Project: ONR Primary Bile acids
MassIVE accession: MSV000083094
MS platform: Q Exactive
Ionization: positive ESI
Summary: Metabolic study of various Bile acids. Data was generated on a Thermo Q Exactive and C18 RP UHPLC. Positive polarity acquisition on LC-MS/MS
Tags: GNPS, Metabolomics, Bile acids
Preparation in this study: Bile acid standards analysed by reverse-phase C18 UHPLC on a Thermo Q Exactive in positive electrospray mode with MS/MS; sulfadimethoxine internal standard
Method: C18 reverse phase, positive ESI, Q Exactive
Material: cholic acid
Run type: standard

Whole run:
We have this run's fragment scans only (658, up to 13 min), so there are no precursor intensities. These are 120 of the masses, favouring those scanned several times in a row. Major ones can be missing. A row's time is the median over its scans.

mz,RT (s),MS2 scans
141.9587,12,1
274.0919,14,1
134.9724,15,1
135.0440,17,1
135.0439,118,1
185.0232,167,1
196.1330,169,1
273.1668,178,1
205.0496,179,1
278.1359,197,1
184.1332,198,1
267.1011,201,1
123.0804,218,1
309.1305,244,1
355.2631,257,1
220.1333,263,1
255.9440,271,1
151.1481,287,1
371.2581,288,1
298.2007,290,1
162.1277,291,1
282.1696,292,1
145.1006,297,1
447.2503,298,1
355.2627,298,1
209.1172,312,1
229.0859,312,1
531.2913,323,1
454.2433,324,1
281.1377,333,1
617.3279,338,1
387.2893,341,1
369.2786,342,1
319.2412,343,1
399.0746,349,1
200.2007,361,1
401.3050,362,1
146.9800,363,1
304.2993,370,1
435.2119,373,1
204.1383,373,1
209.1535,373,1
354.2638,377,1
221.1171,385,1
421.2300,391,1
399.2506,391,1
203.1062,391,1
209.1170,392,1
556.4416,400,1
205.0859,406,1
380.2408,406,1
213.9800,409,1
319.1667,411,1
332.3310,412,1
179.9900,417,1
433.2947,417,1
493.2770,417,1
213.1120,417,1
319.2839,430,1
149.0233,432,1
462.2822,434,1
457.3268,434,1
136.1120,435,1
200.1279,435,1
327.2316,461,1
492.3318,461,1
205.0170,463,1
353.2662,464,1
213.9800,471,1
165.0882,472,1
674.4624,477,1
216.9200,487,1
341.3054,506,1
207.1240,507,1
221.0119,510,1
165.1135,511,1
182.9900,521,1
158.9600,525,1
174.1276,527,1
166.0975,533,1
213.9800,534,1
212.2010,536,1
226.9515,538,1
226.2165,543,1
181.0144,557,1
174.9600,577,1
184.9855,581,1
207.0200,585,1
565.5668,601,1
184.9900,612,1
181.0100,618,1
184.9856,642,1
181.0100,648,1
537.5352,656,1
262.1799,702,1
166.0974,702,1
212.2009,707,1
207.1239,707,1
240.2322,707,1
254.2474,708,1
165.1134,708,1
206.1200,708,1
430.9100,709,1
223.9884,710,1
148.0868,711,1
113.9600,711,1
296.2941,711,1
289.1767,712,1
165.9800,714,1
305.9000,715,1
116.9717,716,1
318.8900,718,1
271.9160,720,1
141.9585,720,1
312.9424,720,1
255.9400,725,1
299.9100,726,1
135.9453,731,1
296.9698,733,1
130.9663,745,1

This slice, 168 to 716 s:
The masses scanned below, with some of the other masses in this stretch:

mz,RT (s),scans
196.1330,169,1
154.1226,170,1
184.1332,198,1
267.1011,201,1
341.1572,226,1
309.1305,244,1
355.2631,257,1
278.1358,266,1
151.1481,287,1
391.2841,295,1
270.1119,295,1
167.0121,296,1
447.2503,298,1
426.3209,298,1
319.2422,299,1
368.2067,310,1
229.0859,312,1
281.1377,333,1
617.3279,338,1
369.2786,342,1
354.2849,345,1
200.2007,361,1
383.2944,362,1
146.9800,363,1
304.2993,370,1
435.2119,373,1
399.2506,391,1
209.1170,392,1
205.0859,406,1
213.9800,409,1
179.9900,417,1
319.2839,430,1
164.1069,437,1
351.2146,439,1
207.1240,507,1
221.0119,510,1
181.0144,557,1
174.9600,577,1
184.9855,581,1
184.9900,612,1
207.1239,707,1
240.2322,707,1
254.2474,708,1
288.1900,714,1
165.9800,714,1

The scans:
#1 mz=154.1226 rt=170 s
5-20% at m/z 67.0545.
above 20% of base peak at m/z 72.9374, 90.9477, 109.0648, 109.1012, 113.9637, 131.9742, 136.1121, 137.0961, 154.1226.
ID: The ion is C9H16NO+. Much of the strong signal is not assigned to this ion.

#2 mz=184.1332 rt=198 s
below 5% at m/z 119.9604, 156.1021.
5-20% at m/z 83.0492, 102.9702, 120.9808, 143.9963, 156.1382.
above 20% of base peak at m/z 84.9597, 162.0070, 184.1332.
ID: Best ion formula, uncertain: C10H18NO2+. This scan alone may not settle the call.

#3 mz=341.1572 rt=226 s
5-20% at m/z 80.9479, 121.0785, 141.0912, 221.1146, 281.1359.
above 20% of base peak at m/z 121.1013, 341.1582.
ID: Best ion formula, uncertain: C15H26NaO7+.
Peak assignments: 341.1582 C15H26NaO7+ precursor; 281.1359 C13H22NaO5+ (C2H4O2 lost); 221.1146 C11H18NaO3+ (C4H8O4 lost); 141.0912 C8H13O2+; 121.1013 C9H13+

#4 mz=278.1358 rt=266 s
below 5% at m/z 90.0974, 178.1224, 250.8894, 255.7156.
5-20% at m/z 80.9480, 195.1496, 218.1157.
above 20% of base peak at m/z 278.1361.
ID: Best ion formula, uncertain: C13H21NNaO4+. Another ion of the same compound would help confirm this.

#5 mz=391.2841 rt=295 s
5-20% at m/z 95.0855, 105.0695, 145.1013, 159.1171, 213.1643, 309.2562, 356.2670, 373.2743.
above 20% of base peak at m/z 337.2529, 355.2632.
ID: Ion C24H39O4+, likely [M+H]+ of C24H38O4; structure open. Class: Steroids and steroid derivatives.
Candidates for C24H38O4 [M+H]+, with the chance of each: 3alpha,12beta-Dihydroxy-5beta-chol-9(11)-en-24-oic Acid, CC(CCC(=O)O)C1CCC2C3CCC4CC(O)CCC4(C)C3=CC(O)C12C, p=0.15; 3beta-Hydroxy-11-oxo-5beta-cholan-24-oic Acid, CC(CCC(=O)O)C1CCC2C3CCC4CC(O)CCC4(C)C3C(=O)CC12C, p=0.08; 3alpha,7beta-Dihydroxy-5beta-chol-22-en-24-oic Acid, CC(C=CC(=O)O)C1CCC2C3C(O)CC4CC(O)CCC4(C)C3CCC12C, p=0.06; 7beta-Hydroxy-12-oxo-5beta-cholan-24-oic Acid, CC(CCC(=O)O)C1CCC2C3C(O)CC4CCCCC4(C)C3CC(=O)C12C, p=0.05; 3beta,6beta-Dihydroxychol-4-en-24-oic Acid, CC(CCC(=O)O)C1CCC2C3CC(O)C4=CC(O)CCC4(C)C3CCC12C, p=0.04; none of these, p=0.62
Peak assignments: 373.2743 C24H37O3+ (H2O lost); 355.2632 C24H35O2+ (2 H2O lost); 337.2529 C24H33O+ (3 H2O lost); 309.2562 C23H33+; 213.1643 C16H21+ (C8H18O4 lost); 159.1171 C12H15+; 145.1013 C11H13+; 105.0695 C8H9+; 95.0855 C7H11+

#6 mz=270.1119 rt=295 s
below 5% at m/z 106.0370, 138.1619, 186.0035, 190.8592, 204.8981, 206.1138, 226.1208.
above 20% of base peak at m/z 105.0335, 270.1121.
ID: Best ion formula, uncertain: C16H16NO3+.
Peak assignments: 270.1121 C16H16NO3+ precursor; 105.0335 C7H5O+ (C9H11NO2 lost)

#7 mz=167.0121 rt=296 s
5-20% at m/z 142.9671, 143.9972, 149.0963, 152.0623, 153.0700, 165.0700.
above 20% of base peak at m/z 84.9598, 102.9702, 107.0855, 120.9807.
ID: Reads as inorganic or metal-containing ion. This scan alone may not settle the call.

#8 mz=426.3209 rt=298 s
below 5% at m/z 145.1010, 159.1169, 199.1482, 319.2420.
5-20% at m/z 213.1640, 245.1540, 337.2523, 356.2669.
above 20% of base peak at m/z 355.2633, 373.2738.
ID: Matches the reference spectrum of cholic acid. Formula C24H40O5, ion [M+NH4]+, structure CC(CCC(=O)O)C1CCC2C3C(O)CC4CC(O)CCC4(C)C3CC(O)C12C. (Lipids and lipid-like molecules / Steroids and steroid derivatives).
Peak assignments: 373.2738 C24H37O3+ (2 H2O + NH3 lost); 355.2633 C24H35O2+; 337.2523 C24H33O+; 213.1640 C16H21+; 199.1482 C15H19+; 159.1169 C12H15+; 145.1010 C11H13+

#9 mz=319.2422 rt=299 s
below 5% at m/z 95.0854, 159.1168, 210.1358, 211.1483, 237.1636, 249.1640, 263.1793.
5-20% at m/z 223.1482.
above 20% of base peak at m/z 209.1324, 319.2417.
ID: Best ion formula, uncertain: C24H31+. May be an in-source fragment.
Peak assignments: 319.2417 C24H31+ precursor; 263.1793 C20H23+ (C4H8 lost); 237.1636 C18H21+ (C6H10 lost); 223.1482 C17H19+ (C7H12 lost); 211.1483 C16H19+ (C8H12 lost); 209.1324 C16H17+ (C8H14 lost)

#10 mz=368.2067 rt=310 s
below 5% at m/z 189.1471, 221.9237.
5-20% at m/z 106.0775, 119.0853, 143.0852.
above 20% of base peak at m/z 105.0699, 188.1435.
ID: Best ion formula, uncertain: C19H30NO6+.
Peak assignments: 188.1435 C13H18N+ (C6H12O6 lost); 143.0852 C11H11+; 119.0853 C9H11+; 105.0699 C8H9+

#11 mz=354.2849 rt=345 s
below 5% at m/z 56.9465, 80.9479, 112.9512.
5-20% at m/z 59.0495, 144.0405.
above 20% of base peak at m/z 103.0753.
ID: Ion C17H40NO6+, likely [M+NH4]+ of C17H36O6; structure open. Class: Organooxygen compounds.
Candidates for C17H36O6 [M+NH4]+, with the chance of each: CCCCCCOCCOCCOCCOCCOCCOC, p=0.15; none of these, p=0.85
Peak assignments: 103.0753 C5H11O2+; 59.0495 C3H7O+

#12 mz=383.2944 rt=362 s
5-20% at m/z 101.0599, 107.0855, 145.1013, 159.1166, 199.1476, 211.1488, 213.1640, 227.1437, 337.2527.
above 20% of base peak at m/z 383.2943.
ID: Ion C26H39O2+, likely [M+H-2H2O]+ of C26H42O4; structure open. Class: Steroids and steroid derivatives.
Candidates for C26H42O4 [M+H-2H2O]+, with the chance of each: CCOC(=O)CCC(C)C1CCC2C3C(O)CC4=CC(O)CCC4(C)C3CCC12C (in silico), p=0.15; none of these, p=0.85
Peak assignments: 383.2943 C26H39O2+ precursor; 337.2527 C24H33O+ (C2H6O lost); 227.1437 C16H19O+ (C10H20O lost); 213.1640 C16H21+ (C10H18O2 lost); 211.1488 C16H19+ (C10H20O2 lost); 199.1476 C15H19+ (C11H20O2 lost); 159.1166 C12H15+; 145.1013 C11H13+; 107.0855 C8H11+; 101.0599 C5H9O2+

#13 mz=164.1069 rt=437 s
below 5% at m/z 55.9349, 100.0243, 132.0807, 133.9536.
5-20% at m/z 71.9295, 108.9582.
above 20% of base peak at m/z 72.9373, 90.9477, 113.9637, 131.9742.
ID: Best ion formula, uncertain: C10H14NO+. The call may need more than this one scan. Much of the strong signal is not assigned to this ion.

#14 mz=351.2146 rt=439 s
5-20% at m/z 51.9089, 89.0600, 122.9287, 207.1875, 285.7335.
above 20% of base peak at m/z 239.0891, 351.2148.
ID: Best ion formula, uncertain: C18H32NaO5+.
Peak assignments: 351.2148 C18H32NaO5+ precursor; 239.0891 C10H16NaO5+ (C8H16 lost)

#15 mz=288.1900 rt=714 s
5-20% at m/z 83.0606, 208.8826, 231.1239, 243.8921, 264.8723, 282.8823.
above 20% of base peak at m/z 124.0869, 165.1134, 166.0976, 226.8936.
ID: No confident match or formula.

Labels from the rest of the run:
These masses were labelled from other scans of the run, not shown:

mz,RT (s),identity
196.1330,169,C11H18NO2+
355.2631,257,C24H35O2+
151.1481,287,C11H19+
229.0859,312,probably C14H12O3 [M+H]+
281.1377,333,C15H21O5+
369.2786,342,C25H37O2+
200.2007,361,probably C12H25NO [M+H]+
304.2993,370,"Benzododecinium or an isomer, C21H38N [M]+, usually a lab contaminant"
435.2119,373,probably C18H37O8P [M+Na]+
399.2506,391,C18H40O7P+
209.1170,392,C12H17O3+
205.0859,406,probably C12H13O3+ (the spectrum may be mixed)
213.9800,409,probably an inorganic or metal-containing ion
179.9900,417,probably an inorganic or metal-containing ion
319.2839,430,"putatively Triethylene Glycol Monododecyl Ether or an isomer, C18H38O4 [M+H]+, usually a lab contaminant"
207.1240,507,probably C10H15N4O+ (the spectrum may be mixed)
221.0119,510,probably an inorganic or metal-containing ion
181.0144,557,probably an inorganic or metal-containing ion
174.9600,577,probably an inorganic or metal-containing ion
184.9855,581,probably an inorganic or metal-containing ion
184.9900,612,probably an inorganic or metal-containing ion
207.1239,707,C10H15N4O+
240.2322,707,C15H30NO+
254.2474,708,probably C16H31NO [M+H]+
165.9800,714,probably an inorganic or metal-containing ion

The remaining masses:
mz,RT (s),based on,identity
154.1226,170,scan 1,probably C9H16NO+ (the spectrum may be mixed)
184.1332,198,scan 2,tentatively C10H18NO2+
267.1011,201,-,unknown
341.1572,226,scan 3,tentatively C15H26NaO7+
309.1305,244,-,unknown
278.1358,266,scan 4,tentatively C13H21NNaO4+
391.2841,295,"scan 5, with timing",probably [M+H-H2O]+ of the molecule that gives 426.3209 (putatively cholic acid)
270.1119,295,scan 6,tentatively C16H16NO3+
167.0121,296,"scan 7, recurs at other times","probably an inorganic or metal-containing ion (perhaps background, or a peak's tail)"
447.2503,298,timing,probably [M+K]+ of the molecule that gives 426.3209 (putatively cholic acid)
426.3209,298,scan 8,"putatively cholic acid, C24H40O5 [M+NH4]+"
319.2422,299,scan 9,tentatively C24H31+
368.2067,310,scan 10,tentatively C19H30NO6+
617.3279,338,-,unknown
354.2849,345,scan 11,probably C17H36O6 [M+NH4]+
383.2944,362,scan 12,probably C26H42O4 [M+H-2H2O]+
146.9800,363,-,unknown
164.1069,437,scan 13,tentatively C10H14NO+ (the spectrum may be mixed)
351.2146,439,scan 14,tentatively C18H32NaO5+
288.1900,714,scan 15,unknown

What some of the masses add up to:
- At 298 s, 3 masses probably come from one molecule, putatively cholic acid (C24H40O5): 426.3209 [M+NH4]+, 447.2503 [M+K]+ and 391.2841 [M+H-H2O]+.